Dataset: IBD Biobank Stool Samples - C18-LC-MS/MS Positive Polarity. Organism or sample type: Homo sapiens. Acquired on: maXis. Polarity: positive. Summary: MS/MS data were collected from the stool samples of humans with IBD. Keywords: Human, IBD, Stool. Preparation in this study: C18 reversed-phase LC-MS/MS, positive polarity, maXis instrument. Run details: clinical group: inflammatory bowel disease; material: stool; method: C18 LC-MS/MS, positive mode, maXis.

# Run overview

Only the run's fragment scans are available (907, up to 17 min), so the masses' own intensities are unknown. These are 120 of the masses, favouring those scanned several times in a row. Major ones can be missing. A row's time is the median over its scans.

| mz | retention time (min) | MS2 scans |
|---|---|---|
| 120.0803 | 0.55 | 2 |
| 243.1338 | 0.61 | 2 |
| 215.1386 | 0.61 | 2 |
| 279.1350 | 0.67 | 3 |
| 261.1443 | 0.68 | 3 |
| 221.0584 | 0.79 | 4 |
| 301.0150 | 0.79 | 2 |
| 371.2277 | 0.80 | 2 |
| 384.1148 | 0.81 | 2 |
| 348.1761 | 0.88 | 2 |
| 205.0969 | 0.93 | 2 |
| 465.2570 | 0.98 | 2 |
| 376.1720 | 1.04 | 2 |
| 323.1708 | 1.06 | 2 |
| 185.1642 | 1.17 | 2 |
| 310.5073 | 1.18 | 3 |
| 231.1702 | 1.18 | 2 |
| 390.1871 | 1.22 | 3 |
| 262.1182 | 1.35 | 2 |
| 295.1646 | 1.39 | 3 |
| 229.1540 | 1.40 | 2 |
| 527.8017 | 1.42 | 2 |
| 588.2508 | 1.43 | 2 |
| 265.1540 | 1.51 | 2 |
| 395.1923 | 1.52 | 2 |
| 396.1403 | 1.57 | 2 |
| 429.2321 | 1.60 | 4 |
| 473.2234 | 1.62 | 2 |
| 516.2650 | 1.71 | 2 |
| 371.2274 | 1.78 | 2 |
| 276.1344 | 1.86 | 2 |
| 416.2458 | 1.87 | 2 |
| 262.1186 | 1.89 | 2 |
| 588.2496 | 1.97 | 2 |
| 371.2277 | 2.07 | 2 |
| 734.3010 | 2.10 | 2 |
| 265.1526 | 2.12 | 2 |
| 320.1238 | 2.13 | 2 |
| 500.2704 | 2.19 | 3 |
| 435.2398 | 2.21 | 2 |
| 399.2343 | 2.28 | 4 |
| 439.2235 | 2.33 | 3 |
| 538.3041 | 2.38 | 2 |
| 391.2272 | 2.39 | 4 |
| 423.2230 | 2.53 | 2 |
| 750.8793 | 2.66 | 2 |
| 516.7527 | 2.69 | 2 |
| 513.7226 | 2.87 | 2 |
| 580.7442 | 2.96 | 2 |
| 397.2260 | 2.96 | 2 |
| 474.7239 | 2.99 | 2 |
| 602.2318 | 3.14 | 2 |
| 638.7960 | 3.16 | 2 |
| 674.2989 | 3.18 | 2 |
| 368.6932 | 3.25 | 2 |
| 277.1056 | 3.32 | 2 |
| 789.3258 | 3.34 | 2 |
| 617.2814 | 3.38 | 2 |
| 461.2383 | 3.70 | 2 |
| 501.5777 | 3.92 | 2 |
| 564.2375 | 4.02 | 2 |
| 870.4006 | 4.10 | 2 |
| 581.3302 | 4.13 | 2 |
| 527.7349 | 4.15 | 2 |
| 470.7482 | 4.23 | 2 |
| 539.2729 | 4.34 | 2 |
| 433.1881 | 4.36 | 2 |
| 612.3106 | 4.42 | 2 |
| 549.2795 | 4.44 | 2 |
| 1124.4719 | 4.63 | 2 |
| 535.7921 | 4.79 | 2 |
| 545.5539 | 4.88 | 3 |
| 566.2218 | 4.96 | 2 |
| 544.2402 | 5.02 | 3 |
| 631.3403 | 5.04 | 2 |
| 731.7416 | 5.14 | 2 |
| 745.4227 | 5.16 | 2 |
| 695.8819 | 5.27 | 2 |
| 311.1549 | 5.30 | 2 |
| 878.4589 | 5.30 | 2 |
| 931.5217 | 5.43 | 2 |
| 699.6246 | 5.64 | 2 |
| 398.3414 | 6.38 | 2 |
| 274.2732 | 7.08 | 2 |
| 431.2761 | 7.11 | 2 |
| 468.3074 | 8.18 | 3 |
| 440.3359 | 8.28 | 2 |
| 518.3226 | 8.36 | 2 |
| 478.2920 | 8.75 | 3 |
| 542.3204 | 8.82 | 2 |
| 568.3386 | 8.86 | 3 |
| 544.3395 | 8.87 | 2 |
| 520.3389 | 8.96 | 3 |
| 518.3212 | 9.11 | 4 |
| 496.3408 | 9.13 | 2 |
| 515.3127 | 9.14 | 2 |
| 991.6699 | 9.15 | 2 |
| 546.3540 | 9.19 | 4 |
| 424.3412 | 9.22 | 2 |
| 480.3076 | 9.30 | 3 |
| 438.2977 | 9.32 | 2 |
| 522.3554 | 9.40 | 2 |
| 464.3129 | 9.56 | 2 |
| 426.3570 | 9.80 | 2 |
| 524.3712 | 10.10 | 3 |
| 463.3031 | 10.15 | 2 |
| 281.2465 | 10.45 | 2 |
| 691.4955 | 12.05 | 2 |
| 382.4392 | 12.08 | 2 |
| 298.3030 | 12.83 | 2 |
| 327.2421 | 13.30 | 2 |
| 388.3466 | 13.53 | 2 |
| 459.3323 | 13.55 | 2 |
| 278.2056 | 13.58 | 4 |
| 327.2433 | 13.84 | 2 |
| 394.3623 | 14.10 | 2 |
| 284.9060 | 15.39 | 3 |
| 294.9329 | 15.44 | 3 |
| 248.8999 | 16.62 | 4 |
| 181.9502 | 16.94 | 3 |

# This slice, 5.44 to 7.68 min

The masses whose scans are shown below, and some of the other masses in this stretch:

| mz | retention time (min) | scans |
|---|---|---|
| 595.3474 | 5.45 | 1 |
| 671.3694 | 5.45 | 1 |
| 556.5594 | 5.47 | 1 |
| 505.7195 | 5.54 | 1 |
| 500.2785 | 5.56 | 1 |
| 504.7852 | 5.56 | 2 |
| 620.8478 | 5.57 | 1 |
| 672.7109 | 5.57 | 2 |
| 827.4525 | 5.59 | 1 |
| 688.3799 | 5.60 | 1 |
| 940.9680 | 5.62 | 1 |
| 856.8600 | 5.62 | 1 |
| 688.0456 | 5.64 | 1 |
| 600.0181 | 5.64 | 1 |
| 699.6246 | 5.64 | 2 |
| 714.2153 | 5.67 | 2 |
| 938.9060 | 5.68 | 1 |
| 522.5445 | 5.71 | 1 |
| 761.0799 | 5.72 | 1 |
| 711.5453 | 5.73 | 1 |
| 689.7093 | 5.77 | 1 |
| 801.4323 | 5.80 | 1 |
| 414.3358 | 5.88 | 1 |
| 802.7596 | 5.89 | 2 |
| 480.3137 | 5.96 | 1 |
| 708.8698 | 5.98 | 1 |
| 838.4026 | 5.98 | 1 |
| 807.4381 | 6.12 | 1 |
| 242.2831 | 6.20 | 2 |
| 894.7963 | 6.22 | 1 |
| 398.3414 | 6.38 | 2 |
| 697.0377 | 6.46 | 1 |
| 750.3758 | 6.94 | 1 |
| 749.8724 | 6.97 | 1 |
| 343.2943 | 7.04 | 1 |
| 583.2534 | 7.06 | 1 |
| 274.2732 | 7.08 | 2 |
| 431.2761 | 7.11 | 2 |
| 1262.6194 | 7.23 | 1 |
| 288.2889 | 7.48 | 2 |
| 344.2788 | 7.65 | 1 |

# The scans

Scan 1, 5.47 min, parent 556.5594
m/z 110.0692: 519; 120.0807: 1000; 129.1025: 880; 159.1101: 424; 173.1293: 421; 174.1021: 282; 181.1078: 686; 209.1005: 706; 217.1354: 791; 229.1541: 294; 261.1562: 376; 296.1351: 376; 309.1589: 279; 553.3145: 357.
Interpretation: No formula scored well. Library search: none.

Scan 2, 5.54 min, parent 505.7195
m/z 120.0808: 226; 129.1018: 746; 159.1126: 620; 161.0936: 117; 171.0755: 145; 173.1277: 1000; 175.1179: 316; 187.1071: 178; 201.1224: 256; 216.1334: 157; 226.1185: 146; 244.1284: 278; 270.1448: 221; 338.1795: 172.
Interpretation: No formula scored well. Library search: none.

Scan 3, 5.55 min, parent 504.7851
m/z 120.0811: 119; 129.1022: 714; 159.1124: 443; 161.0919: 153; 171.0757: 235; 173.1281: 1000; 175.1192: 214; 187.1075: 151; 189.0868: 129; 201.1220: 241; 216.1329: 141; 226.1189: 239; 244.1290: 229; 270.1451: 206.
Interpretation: No formula scored well. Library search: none.

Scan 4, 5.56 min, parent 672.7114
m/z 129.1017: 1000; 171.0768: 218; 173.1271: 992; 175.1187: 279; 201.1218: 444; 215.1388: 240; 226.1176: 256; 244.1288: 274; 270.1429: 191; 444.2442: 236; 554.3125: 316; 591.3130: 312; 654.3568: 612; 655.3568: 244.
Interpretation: No formula scored well. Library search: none.

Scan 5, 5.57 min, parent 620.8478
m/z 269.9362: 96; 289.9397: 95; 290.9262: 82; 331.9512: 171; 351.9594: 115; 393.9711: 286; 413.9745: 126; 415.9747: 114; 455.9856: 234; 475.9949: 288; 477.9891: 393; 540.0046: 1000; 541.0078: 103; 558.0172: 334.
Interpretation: Reads as inorganic or metal-containing ion.

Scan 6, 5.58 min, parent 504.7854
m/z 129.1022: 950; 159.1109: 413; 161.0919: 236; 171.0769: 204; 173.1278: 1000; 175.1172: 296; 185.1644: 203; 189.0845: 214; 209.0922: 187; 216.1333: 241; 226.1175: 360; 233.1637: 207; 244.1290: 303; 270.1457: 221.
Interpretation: No formula scored well. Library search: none.

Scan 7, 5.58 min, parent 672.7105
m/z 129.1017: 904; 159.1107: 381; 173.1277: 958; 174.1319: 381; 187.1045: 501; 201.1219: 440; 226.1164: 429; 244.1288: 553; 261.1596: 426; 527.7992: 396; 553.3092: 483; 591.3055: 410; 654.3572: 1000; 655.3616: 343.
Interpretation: No formula scored well. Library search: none.

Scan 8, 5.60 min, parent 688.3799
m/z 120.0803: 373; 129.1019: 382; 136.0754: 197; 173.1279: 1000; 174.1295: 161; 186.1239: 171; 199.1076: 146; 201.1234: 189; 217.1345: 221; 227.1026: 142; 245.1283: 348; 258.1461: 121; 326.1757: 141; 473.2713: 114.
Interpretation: No formula scored well. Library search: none.

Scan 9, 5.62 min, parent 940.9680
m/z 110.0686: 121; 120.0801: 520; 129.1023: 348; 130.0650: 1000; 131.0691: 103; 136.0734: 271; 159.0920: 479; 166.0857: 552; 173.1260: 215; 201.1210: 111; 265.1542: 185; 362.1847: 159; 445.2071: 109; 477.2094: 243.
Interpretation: Fragments with one fitting formula: 130.0650 C9H8N+. No formula scored well. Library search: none.

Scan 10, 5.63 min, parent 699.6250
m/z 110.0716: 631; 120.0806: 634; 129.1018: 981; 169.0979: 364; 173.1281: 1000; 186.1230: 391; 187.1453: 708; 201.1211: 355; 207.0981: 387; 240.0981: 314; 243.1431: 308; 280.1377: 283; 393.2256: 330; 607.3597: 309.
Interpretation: No formula scored well. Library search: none.

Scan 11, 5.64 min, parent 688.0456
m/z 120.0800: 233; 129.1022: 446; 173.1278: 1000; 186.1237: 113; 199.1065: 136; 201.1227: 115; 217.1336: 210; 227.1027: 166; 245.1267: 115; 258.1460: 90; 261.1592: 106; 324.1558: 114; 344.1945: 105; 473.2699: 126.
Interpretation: Ranked ion formulas (unconfirmed): C17H28N3O20P2S+, score 0.21. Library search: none.

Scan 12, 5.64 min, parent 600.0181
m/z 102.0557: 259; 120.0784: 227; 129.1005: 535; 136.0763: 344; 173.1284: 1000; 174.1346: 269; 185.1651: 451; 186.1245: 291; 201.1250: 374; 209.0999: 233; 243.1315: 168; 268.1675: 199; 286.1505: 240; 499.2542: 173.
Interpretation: Fragments with one fitting formula: 136.0763 C8H10NO+, 102.0557 C4H8NO2+. No formula scored well. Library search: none.

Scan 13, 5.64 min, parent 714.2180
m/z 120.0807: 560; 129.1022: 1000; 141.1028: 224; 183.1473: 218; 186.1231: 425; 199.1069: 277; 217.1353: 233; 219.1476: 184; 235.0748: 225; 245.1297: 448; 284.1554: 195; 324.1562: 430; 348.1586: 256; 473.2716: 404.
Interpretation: Fragments with one fitting formula: 141.1028 C7H13N2O+. No formula scored well. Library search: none.

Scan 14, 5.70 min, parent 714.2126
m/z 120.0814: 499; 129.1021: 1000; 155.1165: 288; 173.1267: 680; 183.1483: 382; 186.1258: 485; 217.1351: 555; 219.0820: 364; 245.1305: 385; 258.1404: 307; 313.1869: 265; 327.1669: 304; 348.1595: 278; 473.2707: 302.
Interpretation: No formula scored well. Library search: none.

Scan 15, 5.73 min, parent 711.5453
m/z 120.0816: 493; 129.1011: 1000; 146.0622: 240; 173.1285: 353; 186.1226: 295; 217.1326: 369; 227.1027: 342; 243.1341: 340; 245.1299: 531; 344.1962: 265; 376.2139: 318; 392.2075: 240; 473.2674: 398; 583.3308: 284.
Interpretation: No formula scored well. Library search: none.

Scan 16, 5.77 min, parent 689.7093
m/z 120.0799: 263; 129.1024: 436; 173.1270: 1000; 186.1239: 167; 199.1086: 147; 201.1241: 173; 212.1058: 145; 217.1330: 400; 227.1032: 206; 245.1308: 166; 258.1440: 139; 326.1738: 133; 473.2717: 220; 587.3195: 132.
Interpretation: No formula scored well. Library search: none.

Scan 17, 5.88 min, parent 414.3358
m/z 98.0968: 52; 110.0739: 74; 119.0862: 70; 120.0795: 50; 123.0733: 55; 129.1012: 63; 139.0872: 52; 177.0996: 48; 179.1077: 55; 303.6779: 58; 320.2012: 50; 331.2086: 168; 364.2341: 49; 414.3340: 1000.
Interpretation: Ion formula probably C27H44NO2+.

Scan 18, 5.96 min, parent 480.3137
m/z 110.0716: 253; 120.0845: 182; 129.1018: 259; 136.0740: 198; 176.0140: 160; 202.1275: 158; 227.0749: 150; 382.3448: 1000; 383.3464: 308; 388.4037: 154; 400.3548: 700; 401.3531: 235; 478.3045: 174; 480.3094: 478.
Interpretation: Losses from the precursor: SO3 to 400.3548. No formula scored well. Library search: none.

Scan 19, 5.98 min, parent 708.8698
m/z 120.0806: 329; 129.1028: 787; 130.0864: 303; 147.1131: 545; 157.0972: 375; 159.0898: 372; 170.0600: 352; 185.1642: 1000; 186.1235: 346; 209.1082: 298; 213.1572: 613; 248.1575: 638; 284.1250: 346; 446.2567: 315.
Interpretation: Fragments with one fitting formula: 130.0864 C6H12NO2+. No formula scored well. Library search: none.

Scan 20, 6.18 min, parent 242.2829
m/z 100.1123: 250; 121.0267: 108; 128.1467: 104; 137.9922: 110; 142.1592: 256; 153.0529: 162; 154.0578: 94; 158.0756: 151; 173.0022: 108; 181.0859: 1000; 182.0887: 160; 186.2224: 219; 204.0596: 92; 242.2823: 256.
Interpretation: Ion formula probably C16H36N+. Some main peaks are unassigned, so the spectrum may be mixed.

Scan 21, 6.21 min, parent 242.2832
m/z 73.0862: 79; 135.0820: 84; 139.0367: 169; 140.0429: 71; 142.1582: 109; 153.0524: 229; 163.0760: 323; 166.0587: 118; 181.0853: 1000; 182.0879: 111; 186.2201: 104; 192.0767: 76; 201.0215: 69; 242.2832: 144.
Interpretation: Ion formula probably C16H36N+. Some main peaks are unassigned, so the spectrum may be mixed.

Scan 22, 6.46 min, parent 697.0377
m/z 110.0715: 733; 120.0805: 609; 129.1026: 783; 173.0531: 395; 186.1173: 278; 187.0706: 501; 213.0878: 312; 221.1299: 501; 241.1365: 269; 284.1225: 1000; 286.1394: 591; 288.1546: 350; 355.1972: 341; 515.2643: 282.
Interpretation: No formula scored well. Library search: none.

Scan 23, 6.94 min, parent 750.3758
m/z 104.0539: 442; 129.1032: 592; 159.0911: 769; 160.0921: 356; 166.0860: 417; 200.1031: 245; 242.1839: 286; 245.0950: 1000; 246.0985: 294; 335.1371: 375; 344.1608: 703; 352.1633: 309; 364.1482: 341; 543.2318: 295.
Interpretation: No formula scored well. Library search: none.

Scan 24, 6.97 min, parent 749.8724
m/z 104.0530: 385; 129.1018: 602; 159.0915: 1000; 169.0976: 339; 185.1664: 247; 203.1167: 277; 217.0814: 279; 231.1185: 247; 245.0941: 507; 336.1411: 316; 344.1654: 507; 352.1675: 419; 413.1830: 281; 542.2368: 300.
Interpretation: No formula scored well. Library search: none.

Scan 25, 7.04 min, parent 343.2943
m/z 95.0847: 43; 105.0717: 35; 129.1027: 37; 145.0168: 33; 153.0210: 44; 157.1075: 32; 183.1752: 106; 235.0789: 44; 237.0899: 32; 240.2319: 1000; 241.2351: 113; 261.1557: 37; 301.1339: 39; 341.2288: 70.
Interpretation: Composition C19H39N2O3+; not identified further. Likely class: Carboxylic acids and derivatives.
Peak assignments: 95.0847 C7H11+; 240.2319 C15H30NO+

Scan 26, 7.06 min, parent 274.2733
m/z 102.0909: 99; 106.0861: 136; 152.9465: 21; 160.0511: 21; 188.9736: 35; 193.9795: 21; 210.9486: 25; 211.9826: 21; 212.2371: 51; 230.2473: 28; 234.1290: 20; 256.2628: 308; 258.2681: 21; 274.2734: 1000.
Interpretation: Composition C16H36NO2+; not identified further.
Structure candidates, most likely first: Palmitic acid, CCCCCCCCCCCCCCCC(=O)O as [M+NH4]+, p=0.26; Lauryldiethanolamine, CCCCCCCCCCCCN(CCO)CCO as [M+H]+, p=0.07; none of these, p=0.67
Peak assignments: 102.0909 C5H12NO+; 106.0861 C4H12NO2+; 212.2371 C14H30N+ (loss of C2H6O2); 230.2473 C14H32NO+ (loss of C2H4O); 256.2628 C16H34NO+ (loss of H2O); 274.2734 precursor

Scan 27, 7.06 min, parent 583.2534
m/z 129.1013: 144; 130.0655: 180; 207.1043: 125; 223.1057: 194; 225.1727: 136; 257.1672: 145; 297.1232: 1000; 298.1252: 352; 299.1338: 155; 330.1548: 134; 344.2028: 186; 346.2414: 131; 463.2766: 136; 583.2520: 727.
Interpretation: Ion formula probably C33H35N4O6+.
Peak assignments: 130.0655 C9H8N+; 207.1043 C15H13N+•; 223.1057 C11H15N2O3+; 297.1232 C17H17N2O3+; 299.1338 C12H19N4O5+; 346.2414 C24H30N2+•; 583.2520 precursor

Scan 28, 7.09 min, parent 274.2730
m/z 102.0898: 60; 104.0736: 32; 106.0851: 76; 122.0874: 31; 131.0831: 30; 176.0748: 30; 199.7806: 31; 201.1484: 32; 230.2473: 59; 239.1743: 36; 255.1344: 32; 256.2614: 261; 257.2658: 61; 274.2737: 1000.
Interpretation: Composition C16H36NO2+; not identified further.
Structure candidates, most likely first: Palmitic acid, CCCCCCCCCCCCCCCC(=O)O as [M+NH4]+, p=0.26; Lauryldiethanolamine, CCCCCCCCCCCCN(CCO)CCO as [M+H]+, p=0.09; none of these, p=0.65
Peak assignments: 102.0898 C5H12NO+; 106.0851 C4H12NO2+; 230.2473 C14H32NO+ (loss of C2H4O); 256.2614 C16H34NO+ (loss of H2O); 274.2737 precursor

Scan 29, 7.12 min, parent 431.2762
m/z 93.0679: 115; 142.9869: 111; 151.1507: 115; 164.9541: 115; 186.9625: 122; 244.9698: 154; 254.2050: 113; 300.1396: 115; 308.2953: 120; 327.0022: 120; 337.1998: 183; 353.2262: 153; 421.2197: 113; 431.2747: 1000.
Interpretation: Ion formula probably C24H40NaO5+. This ion alone may not settle the call. Some main peaks are unassigned, so the spectrum may be mixed.

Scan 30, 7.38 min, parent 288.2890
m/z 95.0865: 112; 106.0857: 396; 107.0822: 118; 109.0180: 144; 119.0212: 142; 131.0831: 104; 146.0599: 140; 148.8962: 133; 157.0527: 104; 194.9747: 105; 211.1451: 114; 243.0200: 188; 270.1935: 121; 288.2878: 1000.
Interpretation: Ion formula probably C17H38NO2+.

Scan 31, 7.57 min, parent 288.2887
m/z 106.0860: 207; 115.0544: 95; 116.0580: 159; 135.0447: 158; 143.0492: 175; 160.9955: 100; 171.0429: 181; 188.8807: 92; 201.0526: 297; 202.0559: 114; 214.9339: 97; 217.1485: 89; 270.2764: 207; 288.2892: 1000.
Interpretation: Ion formula probably C17H38NO2+.

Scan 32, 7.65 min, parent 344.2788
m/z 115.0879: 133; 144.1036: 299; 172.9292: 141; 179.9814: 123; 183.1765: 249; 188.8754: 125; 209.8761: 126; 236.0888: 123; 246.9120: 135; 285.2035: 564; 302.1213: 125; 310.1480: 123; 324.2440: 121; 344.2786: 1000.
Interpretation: Ion formula probably C19H38NO4+. Some main peaks are unassigned, so the spectrum may be mixed.

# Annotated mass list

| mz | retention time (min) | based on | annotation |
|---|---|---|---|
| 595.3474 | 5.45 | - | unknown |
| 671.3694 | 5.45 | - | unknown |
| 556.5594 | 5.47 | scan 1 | unknown |
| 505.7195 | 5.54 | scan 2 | unknown |
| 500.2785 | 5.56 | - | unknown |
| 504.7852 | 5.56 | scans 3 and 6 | unknown |
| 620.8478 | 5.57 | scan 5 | probably an inorganic or metal-containing ion |
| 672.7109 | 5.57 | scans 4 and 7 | unknown |
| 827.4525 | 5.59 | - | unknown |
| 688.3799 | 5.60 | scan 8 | unknown |
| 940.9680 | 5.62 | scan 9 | unknown |
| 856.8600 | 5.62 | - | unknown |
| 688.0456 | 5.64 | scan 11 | unknown |
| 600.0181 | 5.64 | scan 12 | unknown |
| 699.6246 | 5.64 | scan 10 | unknown |
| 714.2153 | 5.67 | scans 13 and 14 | unknown |
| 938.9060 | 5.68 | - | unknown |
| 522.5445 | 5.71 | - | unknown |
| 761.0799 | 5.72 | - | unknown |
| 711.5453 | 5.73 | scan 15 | unknown |
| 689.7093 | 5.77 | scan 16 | unknown |
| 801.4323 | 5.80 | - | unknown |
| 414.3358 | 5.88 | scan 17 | tentatively C27H44NO2+ |
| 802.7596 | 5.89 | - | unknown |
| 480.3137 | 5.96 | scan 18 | unknown |
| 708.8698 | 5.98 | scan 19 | unknown |
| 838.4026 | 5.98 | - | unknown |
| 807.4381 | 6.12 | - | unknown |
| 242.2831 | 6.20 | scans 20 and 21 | tentatively C16H36N+ (the spectrum may be mixed) |
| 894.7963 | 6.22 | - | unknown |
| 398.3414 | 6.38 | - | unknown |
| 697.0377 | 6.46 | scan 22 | unknown |
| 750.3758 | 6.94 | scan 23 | unknown |
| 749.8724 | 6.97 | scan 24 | unknown |
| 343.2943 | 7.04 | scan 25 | C19H39N2O3+ |
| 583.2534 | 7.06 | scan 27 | tentatively C33H35N4O6+ |
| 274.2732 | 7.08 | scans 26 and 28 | C16H36NO2+ |
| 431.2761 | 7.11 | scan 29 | tentatively C24H40NaO5+ (the spectrum may be mixed) |
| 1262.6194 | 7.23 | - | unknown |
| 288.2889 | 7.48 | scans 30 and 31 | tentatively C17H38NO2+ |
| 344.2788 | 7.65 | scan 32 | tentatively C19H38NO4+ (the spectrum may be mixed) |